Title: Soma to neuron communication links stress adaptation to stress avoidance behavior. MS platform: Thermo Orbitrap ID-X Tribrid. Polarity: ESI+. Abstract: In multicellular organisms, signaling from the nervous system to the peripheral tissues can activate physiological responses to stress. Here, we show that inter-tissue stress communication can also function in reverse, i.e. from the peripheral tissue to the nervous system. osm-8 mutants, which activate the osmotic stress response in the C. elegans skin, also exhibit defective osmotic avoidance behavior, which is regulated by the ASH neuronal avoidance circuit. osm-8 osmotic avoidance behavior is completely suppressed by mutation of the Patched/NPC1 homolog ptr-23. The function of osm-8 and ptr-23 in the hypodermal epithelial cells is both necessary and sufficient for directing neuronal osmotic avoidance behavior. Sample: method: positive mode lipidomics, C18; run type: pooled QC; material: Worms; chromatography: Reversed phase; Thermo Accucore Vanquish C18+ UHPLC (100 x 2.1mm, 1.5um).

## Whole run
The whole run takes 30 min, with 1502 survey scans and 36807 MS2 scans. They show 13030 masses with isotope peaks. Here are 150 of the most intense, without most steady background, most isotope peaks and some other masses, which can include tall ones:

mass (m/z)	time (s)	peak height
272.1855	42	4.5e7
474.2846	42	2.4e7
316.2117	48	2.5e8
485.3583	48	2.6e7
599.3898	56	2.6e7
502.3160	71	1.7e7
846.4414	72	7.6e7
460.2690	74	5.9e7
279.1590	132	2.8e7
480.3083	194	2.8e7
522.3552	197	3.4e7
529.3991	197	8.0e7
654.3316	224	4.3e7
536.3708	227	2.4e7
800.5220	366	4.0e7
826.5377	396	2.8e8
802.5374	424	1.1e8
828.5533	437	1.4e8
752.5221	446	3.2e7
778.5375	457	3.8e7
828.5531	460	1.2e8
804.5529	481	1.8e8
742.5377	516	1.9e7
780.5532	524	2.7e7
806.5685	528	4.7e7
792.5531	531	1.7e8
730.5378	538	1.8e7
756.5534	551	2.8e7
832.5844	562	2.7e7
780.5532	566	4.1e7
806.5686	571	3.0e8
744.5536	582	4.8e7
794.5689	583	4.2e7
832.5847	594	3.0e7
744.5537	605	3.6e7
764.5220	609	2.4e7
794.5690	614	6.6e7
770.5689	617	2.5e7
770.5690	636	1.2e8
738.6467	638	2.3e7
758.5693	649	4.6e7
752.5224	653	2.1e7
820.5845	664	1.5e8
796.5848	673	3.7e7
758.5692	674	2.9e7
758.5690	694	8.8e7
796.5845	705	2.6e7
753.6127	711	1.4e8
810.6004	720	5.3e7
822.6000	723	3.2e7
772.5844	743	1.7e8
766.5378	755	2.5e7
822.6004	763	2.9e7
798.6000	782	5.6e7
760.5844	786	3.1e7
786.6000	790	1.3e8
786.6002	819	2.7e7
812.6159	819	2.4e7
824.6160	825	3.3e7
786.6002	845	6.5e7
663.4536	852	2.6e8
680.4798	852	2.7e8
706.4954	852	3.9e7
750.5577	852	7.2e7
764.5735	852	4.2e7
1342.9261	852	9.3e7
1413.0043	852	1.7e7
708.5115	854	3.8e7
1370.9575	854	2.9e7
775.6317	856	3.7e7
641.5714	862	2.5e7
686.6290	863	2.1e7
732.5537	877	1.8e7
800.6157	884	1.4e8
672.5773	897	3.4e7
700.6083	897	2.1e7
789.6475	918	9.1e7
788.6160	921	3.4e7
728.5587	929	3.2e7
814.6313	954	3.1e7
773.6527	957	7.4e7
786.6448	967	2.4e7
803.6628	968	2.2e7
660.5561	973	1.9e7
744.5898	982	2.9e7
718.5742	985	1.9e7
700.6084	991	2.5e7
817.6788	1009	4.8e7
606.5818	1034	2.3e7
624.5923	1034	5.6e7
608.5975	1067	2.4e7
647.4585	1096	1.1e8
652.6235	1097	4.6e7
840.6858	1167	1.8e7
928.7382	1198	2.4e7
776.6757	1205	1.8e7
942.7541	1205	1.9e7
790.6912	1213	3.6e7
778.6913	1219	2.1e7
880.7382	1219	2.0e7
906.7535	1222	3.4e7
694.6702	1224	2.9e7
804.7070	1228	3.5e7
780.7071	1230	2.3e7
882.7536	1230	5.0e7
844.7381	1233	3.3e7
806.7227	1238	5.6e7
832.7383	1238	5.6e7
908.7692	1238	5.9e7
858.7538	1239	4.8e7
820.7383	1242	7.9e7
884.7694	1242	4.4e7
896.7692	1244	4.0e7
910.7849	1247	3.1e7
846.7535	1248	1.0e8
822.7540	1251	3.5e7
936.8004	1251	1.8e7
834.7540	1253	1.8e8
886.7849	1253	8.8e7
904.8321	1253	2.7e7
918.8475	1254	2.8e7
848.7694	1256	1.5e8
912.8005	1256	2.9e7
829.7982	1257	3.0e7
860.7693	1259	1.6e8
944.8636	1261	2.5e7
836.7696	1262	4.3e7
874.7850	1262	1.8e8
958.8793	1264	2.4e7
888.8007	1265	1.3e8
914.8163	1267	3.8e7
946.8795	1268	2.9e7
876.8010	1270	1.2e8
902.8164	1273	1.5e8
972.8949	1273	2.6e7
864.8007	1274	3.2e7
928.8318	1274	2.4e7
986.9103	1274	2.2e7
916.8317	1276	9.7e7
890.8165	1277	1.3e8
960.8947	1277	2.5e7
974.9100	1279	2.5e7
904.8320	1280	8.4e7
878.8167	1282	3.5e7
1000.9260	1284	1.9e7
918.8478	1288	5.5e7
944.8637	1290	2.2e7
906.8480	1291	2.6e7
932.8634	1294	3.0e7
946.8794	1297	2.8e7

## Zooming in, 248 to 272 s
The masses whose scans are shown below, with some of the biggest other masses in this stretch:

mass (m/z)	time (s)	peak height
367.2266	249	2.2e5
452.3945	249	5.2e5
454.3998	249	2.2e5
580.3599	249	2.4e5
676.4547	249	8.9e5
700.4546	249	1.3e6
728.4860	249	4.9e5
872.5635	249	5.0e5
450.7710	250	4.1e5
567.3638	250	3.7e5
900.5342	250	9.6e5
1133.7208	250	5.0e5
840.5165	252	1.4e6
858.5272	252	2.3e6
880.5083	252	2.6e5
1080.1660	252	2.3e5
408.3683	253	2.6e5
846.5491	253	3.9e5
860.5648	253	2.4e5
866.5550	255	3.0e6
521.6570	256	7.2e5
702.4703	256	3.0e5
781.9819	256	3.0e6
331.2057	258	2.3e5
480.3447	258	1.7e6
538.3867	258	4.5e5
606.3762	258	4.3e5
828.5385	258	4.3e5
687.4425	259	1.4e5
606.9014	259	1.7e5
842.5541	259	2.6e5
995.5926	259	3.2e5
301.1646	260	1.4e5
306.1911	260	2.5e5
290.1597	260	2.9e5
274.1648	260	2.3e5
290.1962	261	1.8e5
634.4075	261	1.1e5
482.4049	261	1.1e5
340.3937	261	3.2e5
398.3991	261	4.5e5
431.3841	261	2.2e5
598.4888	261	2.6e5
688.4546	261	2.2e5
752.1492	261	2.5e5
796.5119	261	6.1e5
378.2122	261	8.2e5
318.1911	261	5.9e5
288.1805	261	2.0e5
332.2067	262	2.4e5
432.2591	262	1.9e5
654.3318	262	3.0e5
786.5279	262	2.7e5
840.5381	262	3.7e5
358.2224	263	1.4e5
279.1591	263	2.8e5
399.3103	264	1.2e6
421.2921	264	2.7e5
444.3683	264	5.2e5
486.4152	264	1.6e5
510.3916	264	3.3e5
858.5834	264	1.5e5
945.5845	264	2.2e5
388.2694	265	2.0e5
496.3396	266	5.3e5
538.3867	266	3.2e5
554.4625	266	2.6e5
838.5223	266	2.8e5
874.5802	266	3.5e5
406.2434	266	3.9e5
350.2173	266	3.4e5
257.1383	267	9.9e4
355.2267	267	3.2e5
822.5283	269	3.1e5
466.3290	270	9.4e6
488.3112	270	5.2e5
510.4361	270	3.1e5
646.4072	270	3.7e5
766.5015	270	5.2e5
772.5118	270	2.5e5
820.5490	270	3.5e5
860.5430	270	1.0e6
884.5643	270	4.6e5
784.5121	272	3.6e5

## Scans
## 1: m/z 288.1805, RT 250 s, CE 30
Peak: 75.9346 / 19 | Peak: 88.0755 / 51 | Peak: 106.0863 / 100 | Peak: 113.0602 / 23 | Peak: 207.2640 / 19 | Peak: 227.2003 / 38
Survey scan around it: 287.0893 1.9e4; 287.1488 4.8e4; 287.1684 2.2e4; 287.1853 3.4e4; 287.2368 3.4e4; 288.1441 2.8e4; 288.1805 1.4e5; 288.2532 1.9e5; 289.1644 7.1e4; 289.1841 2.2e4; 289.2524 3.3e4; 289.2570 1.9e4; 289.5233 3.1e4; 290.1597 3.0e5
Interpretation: Best ion formula, uncertain: C14H26NO5+. A better scan would help confirm this. The spectrum may be mixed.
Fragment ions:
88.0755: C4H10NO+
106.0863: C4H12NO2+
113.0602: C6H9O2+

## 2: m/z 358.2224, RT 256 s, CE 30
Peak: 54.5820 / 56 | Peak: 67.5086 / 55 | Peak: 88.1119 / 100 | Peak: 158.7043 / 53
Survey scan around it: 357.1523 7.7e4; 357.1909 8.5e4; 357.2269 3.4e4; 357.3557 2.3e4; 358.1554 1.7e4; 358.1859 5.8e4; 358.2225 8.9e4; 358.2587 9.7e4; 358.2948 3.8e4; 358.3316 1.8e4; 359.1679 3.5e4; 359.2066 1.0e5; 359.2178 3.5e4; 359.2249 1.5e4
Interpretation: Best ion formula, uncertain: C18H32NO6+. This ion alone may not settle the call. Much of the strong signal is not assigned to this ion. The spectrum may be mixed.

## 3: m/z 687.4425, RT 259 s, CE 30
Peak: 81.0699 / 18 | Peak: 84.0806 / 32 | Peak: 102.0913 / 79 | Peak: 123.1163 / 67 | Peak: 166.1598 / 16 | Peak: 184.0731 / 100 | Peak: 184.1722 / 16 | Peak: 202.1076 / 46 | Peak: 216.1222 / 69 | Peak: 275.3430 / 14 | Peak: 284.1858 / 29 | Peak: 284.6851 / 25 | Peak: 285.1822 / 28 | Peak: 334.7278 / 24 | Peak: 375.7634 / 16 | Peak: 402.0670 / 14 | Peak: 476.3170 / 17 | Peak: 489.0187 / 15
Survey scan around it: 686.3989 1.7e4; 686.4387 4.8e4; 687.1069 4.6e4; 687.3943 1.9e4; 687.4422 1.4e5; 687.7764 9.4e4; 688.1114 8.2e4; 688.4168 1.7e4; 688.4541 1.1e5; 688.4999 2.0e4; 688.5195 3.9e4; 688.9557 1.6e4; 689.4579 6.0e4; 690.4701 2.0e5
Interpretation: Tentatively the lipid PS O-30:4 (C36H64NO9P, [M+H]+). What was isolated is the M+1 isotope of that ion. The spectrum may be mixed.

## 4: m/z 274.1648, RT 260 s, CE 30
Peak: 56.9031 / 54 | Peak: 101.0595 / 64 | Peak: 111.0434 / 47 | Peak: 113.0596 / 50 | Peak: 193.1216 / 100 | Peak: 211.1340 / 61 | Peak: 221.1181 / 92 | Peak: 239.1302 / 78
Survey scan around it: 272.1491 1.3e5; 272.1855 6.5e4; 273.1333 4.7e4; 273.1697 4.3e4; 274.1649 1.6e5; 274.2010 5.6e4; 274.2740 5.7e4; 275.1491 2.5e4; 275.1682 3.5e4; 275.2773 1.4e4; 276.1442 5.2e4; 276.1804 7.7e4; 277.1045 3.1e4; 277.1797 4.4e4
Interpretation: Composition C13H24NO5+; not identified further. A better scan would help confirm this.

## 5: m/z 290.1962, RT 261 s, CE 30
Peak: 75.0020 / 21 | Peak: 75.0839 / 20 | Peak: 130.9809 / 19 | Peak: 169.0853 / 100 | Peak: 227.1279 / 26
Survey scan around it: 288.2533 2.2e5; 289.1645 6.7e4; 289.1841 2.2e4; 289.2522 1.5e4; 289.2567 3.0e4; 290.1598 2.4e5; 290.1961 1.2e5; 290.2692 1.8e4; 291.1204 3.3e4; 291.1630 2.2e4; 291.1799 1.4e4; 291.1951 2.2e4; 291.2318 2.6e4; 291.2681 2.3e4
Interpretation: Best ion formula, uncertain: C14H28NO5+. A better scan would help confirm this. Much of the strong signal is not assigned to this ion. The spectrum may be mixed.

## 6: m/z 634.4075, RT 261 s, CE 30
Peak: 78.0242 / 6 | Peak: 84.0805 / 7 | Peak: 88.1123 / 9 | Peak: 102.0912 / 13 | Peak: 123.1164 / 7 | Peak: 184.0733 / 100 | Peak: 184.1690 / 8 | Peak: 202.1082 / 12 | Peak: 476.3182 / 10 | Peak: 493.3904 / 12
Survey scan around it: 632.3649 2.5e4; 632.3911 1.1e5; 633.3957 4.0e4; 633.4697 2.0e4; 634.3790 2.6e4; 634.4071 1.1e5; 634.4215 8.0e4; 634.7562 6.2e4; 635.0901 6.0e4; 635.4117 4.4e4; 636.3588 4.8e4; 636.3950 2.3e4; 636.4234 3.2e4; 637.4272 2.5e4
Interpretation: Best ion formula, uncertain: C32H61NO9P+. The spectrum may be mixed.
Fragment ions:
84.0805: C5H10N+
88.1123: C5H14N+
102.0912: C5H12NO+
123.1164: C9H15+
184.0733: C5H15NO4P+
184.1690: C11H22NO+

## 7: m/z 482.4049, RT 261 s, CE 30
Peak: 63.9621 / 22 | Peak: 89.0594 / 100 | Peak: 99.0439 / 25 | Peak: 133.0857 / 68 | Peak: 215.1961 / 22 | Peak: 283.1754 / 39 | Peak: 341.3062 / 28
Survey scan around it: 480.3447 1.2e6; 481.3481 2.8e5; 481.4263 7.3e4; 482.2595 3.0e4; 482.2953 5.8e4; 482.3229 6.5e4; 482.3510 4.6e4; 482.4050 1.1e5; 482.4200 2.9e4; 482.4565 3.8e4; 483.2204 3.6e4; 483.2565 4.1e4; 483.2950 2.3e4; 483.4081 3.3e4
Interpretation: Ion C25H56NO7+, likely [M+NH4]+ of C25H52O7; structure open. The spectrum may be mixed.
Fragment ions:
99.0439: C5H7O2+
283.1754: C12H27O7+

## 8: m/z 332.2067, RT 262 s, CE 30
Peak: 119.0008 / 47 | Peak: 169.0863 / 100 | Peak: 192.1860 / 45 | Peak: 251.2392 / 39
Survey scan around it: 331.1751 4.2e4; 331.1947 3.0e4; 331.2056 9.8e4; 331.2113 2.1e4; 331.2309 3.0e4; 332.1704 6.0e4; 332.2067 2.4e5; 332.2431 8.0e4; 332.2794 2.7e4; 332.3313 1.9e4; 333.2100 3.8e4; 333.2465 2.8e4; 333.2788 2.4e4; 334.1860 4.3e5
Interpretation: Best ion formula, uncertain: C16H30NO6+. A better scan would help confirm this.
Fragment ions:
169.0863: C9H13O3+

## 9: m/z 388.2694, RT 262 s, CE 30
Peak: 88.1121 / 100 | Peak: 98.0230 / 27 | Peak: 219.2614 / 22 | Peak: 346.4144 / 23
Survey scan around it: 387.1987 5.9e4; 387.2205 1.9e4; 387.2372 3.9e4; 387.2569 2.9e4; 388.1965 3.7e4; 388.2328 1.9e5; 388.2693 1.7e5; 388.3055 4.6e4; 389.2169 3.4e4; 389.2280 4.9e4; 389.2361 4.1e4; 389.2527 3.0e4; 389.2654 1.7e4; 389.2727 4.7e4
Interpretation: Best ion formula, uncertain: C20H38NO6+. A better scan would help confirm this. The spectrum may be mixed.
Fragment ions:
88.1121: C5H14N+
98.0230: C4H4NO2+

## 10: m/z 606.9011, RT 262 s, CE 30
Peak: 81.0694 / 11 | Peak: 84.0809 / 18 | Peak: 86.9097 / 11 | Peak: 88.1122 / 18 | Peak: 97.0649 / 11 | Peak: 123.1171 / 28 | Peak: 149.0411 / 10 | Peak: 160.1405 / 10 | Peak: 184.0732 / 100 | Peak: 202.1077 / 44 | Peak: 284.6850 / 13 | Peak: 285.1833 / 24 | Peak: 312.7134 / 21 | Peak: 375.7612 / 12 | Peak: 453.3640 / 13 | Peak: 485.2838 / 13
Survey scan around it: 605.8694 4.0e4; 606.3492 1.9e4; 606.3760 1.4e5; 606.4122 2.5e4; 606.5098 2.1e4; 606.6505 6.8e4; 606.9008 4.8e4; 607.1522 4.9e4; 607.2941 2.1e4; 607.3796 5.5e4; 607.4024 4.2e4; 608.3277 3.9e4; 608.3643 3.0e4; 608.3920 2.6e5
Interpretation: Fragments with one fitting formula: 97.0649 C6H9O+, 88.1122 C5H14N+, 84.0809 C5H10N+, 81.0694 C6H9+. Commonly read as 84.0809 (lysine or pipecolate immonium), though other structures fit. No confident formula. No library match. The spectrum may be mixed.

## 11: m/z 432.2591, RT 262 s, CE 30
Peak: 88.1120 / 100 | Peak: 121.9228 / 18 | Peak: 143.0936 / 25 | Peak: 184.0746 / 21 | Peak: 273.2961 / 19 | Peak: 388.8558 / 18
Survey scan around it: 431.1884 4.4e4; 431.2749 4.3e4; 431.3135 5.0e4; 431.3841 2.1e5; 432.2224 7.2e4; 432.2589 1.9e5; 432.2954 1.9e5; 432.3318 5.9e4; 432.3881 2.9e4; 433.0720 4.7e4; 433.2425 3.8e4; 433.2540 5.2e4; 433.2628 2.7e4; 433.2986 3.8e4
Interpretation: Fragments with one fitting formula: 88.1120 C5H14N+. No confident formula. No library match. The spectrum may be mixed.

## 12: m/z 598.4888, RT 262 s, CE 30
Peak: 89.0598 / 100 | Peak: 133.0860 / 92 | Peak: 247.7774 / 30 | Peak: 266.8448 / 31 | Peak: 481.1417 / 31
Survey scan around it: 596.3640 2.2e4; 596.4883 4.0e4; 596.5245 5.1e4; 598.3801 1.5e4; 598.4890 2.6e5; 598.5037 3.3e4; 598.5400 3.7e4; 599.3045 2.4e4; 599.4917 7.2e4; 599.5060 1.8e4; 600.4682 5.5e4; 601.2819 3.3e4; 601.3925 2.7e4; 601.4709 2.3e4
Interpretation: Ion C31H68NO9+, likely [M+NH4]+ of C31H64O9; structure open.
Candidates for C31H64O9 [M+NH4]+, with the chance of each:
CCCCCCCCCCCCCCCOCCOCCOCCOCCOCCOCCOCCOCCO, p=18%
CCCCCCCCOCCOCCOCCOCCOCCOCCOCCOCCOCCCCCCC, p=4%
other, p=78%

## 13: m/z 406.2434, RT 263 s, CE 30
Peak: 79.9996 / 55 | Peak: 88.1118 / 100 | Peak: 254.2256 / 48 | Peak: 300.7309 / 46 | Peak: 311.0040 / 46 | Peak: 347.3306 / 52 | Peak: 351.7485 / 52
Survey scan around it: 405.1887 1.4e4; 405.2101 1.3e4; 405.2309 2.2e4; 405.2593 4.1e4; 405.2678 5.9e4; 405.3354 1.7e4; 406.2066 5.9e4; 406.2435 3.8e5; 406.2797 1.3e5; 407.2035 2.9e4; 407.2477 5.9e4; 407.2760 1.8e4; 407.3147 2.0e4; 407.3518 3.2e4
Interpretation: Best ion formula, uncertain: C19H36NO8+. A better scan would help confirm this. Much of the strong signal is not assigned to this ion.

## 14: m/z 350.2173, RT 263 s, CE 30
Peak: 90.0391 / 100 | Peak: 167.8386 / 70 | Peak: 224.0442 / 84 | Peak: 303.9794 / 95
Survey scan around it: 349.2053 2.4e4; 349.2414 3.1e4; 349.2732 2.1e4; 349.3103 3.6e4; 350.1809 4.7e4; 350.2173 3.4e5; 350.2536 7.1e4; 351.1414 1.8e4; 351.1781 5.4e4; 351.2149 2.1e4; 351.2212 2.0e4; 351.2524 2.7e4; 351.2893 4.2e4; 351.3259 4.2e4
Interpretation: Best ion formula, uncertain: C16H32NO7+. This ion alone may not settle the call. Much of the strong signal is not assigned to this ion.

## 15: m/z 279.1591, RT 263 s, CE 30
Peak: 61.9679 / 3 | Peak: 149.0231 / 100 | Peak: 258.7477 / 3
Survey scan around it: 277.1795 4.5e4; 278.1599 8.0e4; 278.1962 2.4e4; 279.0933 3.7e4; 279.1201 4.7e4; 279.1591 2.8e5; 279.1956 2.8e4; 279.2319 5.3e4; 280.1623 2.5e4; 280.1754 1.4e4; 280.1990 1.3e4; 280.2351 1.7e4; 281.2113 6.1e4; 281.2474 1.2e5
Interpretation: Best ion formula, uncertain: C16H23O4+. Likely class: Benzene and substituted derivatives.
Fragment ions:
149.0231: C8H5O3+
Candidates for C16H22O4 [M+H]+, with the chance of each:
Dibutyl phthalate, CCCCOC(=O)c1ccccc1C(=O)OCCCC, p=26%
Diisobutyl phthalate, CC(C)COC(=O)c1ccccc1C(=O)OCC(C)C, p=5%
Octyl hydrogen phthalate, CCCCCCCCOC(=O)c1ccccc1C(=O)O, p=5%
other, p=64%

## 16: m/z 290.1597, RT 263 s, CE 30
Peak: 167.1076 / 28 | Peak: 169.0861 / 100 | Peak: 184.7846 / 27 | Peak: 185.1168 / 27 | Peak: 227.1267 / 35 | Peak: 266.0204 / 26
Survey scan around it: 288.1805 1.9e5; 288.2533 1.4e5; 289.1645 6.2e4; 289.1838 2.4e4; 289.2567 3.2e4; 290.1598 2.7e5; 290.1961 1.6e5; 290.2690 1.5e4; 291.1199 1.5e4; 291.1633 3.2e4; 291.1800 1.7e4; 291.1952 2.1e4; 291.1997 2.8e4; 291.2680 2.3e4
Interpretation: Ion C13H24NO6+, likely [M+NH4]+ of C13H20O6; structure open.
Fragment ions:
169.0861: C9H13O3+
185.1168: C10H17O3+
227.1267: C12H19O4+ (CH5NO2 lost)

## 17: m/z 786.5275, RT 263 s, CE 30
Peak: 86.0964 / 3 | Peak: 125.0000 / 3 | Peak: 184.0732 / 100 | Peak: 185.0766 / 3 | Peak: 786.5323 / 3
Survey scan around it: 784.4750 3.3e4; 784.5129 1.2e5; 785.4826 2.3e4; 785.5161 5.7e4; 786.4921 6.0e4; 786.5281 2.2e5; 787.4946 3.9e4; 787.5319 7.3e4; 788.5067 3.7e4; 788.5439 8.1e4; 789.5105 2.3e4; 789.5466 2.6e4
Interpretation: Best ion formula, uncertain: C42H77NO10P+. Likely class: Glycerophospholipids.
Fragment ions:
184.0732: C5H15NO4P+
786.5323: precursor

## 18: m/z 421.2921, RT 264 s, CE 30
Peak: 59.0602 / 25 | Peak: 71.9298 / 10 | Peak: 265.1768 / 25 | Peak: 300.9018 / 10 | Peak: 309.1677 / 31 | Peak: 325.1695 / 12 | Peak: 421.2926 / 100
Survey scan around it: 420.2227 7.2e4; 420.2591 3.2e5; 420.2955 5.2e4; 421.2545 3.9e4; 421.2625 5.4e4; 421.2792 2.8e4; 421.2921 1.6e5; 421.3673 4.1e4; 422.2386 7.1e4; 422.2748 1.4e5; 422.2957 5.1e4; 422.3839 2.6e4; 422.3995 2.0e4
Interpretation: Best ion formula, uncertain: C23H42NaO5+. This ion alone may not settle the call. The spectrum may be mixed.

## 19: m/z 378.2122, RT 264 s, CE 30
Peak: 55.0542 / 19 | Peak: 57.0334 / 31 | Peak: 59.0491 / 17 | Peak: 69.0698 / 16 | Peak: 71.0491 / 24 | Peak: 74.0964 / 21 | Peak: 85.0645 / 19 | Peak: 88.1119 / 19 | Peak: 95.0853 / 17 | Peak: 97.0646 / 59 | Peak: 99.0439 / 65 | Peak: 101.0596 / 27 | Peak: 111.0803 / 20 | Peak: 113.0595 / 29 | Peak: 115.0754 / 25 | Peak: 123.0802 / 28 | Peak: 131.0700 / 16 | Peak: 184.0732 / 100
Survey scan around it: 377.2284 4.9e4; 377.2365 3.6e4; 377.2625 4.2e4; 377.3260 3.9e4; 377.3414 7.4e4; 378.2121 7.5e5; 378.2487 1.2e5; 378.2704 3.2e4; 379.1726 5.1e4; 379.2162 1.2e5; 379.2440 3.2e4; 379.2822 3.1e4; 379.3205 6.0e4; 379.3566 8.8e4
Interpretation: Fragments with one fitting formula: 131.0700 C6H11O3+, 123.0802 C8H11O+, 115.0754 C6H11O2+, 113.0595 C6H9O2+, 111.0803 C7H11O+, 101.0596 C5H9O2+, 99.0439 C5H7O2+, 97.0646 C6H9O+, 95.0853 C7H11+, 88.1119 C5H14N+, 85.0645 C5H9O+, 74.0964 C4H12N+, 71.0491 C4H7O+, 69.0698 C5H9+, 59.0491 C3H7O+, 57.0334 C3H5O+, 55.0542 C4H7+. No confident formula. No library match.

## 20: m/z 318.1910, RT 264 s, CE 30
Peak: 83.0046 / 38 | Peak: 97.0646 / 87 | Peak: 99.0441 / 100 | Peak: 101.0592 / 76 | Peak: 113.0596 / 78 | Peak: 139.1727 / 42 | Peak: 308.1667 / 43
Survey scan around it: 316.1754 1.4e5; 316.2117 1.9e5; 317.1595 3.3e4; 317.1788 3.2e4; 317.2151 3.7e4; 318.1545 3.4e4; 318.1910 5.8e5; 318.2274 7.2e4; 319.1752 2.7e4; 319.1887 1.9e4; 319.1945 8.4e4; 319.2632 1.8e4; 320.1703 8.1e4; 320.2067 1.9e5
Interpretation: Best ion formula, uncertain: C15H28NO6+.
Fragment ions:
97.0646: C6H9O+
99.0441: C5H7O2+
101.0592: C5H9O2+
113.0596: C6H9O2+

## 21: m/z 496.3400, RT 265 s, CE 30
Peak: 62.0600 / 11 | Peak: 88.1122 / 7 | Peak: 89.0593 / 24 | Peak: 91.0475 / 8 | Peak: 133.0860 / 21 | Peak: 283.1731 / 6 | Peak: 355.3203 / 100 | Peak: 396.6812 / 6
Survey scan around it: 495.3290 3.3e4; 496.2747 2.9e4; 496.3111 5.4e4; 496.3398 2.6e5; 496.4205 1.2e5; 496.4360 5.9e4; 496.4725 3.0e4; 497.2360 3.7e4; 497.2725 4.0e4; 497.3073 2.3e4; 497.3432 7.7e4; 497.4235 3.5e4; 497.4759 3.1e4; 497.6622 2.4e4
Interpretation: Composition C24H51NO7P+; not identified further. Likely class: Glycerophospholipids.
Fragment ions:
62.0600: C2H8NO+
88.1122: C5H14N+
355.3203: C22H43O3+

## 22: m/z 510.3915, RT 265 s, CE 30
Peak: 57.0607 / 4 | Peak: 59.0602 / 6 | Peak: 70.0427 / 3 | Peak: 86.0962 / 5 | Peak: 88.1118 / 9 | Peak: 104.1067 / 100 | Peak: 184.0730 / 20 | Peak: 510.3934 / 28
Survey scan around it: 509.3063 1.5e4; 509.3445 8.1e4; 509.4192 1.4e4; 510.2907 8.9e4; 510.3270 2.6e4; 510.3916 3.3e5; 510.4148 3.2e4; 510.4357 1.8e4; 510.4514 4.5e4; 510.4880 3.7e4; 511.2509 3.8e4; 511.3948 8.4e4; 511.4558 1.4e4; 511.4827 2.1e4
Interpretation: Probably LPC O-18:0, C26H56NO6P, as [M+H]+.
Fragment ions:
86.0962: C5H12N+
88.1118: C5H14N+
104.1067: C5H14NO+
184.0730: C5H15NO4P+
510.3934: precursor

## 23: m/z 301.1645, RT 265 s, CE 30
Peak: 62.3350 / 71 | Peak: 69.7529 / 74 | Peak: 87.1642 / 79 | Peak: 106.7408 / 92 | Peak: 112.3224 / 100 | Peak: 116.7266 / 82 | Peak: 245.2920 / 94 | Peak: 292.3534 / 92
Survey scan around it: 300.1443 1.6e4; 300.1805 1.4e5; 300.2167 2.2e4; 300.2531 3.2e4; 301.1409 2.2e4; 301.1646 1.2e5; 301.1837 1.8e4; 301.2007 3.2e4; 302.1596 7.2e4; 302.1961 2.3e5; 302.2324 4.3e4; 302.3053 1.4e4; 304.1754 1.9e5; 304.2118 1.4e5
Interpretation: Best ion formula, uncertain: C15H25O6+. This ion alone may not settle the call. Much of the strong signal is not assigned to this ion.

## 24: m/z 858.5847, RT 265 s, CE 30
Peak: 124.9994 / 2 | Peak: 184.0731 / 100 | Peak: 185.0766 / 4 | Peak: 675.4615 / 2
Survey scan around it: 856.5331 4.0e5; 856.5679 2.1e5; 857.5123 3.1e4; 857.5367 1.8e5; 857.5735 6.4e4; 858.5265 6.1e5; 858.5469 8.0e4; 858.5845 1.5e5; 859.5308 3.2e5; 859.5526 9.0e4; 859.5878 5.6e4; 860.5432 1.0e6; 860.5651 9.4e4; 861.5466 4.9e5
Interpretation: Best ion formula, uncertain: C46H85NO11P+. The spectrum may be mixed.
Fragment ions:
184.0731: C5H15NO4P+

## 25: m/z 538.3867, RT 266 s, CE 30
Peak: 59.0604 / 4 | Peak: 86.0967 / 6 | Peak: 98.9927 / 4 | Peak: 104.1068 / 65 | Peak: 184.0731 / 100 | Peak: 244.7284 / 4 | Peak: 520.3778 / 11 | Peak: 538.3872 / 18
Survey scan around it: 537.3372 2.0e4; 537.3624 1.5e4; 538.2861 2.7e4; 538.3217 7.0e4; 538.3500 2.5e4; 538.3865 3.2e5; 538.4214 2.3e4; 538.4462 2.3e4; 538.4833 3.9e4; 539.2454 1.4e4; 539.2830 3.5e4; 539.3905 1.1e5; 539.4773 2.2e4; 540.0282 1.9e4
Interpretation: [M+H]+ of LPC 19:0, C27H56NO7P (rule-based lipid annotation). Branching and the place of the chain on the backbone are not determined.
Fragment ions:
86.0967: C5H12N+
104.1068: C5H14NO+
184.0731: C5H15NO4P+
538.3872: precursor

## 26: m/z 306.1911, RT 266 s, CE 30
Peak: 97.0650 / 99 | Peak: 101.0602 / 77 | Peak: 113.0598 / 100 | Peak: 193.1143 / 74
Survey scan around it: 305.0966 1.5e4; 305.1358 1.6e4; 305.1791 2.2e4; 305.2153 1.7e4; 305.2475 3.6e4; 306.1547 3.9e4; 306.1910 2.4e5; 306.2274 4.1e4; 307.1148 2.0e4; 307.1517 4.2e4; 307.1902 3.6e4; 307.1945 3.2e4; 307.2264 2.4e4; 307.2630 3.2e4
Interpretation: Composition C14H28NO6+; not identified further.
Fragment ions:
97.0650: C6H9O+
101.0602: C5H9O2+
113.0598: C6H9O2+

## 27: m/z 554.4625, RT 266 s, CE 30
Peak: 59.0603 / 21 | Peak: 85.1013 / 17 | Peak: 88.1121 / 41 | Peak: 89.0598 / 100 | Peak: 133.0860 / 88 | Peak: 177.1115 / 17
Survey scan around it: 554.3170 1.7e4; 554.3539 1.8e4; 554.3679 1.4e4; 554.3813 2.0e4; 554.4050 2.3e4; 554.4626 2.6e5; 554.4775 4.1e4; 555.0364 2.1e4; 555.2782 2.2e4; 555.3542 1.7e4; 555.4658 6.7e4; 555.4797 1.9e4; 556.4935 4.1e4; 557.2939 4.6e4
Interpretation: Composition C29H64NO8+; not identified further.
Fragment ions:
85.1013: C6H13+

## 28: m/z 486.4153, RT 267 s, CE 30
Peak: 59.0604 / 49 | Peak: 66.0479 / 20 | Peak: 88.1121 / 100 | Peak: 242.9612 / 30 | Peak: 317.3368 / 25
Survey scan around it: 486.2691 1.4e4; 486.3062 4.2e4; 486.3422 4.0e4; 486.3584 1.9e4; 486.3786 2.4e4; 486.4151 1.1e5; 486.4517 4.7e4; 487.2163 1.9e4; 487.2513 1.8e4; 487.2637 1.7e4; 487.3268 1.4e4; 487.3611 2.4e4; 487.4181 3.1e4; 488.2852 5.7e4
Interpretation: Fragments with one fitting formula: 88.1121 C5H14N+, 59.0604 C2H7N2+. No confident formula. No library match. The spectrum may be mixed.

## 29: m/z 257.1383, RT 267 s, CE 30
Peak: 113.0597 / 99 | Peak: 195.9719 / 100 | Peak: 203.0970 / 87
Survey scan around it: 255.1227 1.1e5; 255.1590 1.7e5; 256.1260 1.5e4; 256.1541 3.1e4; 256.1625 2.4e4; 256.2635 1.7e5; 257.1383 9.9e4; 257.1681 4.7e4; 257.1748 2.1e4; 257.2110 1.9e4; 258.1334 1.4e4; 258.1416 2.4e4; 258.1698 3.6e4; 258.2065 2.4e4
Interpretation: Composition C13H21O5+; not identified further. This ion alone may not settle the call.

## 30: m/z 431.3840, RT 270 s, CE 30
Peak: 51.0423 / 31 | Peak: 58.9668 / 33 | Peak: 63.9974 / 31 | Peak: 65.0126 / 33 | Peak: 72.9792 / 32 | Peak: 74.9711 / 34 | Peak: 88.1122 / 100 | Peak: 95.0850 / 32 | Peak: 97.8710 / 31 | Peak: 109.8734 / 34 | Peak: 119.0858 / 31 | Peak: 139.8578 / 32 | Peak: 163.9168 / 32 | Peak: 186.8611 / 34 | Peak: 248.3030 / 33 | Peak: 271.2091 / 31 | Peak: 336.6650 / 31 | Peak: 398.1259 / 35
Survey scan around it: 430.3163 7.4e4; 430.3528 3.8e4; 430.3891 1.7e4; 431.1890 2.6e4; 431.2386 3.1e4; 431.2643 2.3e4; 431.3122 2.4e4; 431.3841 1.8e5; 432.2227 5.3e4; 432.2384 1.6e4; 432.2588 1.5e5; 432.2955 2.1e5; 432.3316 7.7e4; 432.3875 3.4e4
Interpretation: Fragments with one fitting formula: 119.0858 C9H11+, 95.0850 C7H11+, 88.1122 C5H14N+. No confident formula. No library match.

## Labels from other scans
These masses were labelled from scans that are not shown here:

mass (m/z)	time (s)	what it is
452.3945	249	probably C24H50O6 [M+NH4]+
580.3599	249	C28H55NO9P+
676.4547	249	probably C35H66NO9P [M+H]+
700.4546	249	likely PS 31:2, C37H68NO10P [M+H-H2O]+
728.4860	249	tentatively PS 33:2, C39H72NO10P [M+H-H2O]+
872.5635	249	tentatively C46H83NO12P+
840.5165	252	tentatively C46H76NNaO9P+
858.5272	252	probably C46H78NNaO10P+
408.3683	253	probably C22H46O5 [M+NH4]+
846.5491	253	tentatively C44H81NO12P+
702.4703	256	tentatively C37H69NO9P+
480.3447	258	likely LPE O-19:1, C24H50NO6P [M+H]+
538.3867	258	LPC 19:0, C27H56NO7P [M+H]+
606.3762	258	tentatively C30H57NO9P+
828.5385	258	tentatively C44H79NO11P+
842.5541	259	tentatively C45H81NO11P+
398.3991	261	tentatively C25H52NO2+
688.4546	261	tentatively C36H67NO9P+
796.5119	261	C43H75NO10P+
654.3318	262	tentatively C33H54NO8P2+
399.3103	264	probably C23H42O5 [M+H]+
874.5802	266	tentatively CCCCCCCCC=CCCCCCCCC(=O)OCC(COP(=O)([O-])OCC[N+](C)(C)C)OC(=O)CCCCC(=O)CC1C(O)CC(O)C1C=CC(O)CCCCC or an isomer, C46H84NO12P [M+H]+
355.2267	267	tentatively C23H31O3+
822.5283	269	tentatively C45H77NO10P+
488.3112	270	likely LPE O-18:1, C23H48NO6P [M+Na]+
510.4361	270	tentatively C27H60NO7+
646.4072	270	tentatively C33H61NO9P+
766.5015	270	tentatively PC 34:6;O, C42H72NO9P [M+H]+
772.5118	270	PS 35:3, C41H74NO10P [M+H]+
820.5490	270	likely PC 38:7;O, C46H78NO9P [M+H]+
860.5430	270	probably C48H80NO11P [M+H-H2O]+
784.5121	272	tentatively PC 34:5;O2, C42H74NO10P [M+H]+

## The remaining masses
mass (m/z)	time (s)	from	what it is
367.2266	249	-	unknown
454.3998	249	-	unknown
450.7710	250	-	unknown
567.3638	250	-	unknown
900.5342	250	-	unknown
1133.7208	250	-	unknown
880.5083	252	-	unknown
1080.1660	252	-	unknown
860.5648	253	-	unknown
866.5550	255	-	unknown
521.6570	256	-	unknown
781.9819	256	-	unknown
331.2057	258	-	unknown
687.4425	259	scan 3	perhaps an isotope peak of C36H65NO9P+
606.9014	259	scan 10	unknown
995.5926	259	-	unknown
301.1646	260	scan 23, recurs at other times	tentatively C15H25O6+ (the spectrum may be mixed) (perhaps background, or a peak's tail)
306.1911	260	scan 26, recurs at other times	C14H28NO6+ (perhaps background, or a peak's tail)
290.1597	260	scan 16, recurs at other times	probably C13H20O6 [M+NH4]+ (perhaps background, or a peak's tail)
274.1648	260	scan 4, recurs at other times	probably C13H24NO5+ (perhaps background, or a peak's tail)
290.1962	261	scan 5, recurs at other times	tentatively C14H28NO5+ (the spectrum may be mixed) (perhaps background, or a peak's tail)
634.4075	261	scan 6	tentatively C32H61NO9P+ (the spectrum may be mixed)
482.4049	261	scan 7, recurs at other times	probably C25H52O7 [M+NH4]+ (the spectrum may be mixed) (perhaps background, or a peak's tail)
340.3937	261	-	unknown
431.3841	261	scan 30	unknown
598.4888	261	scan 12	probably C31H64O9 [M+NH4]+
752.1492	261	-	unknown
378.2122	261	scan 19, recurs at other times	unknown (perhaps background, or a peak's tail)
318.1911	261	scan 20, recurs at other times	tentatively C15H28NO6+ (perhaps background, or a peak's tail)
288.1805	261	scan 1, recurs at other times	tentatively C14H26NO5+ (the spectrum may be mixed) (perhaps background, or a peak's tail)
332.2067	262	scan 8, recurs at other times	tentatively C16H30NO6+ (perhaps background, or a peak's tail)
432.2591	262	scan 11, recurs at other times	unknown (perhaps background, or a peak's tail)
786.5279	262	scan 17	tentatively C42H77NO10P+
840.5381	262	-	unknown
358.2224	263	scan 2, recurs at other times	tentatively C18H32NO6+ (the spectrum may be mixed) (perhaps background, or a peak's tail)
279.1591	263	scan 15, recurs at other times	tentatively C16H23O4+ (perhaps background, or a peak's tail)
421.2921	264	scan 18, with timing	probably [M+Na]+ of the molecule that gives 399.3103 (C23H42O5)
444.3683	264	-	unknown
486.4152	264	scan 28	unknown
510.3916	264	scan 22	likely LPC O-18:0, C26H56NO6P [M+H]+
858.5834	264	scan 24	tentatively C46H85NO11P+ (the spectrum may be mixed)
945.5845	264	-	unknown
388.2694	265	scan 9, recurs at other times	tentatively C20H38NO6+ (the spectrum may be mixed) (perhaps background, or a peak's tail)
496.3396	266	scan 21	C24H51NO7P+
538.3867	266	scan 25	LPC 19:0, C27H56NO7P [M+H]+
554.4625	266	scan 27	C29H64NO8+
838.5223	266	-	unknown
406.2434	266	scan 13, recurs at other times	tentatively C19H36NO8+ (the spectrum may be mixed) (perhaps background, or a peak's tail)
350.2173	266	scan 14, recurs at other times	tentatively C16H32NO7+ (the spectrum may be mixed) (perhaps background, or a peak's tail)
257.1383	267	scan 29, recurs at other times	probably C13H21O5+ (perhaps background, or a peak's tail)
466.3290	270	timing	probably [M+H]+ of the molecule that gives 488.3112 (likely LPE O-18:1)
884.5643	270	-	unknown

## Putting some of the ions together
- At 264 s, 2 masses probably come from one molecule, C23H42O5: 399.3103 [M+H]+ and 421.2921 [M+Na]+.
- At 270 s, 2 masses probably come from one molecule, likely LPE O-18:1 (C23H48NO6P): 488.3112 [M+Na]+ and 466.3290 [M+H]+.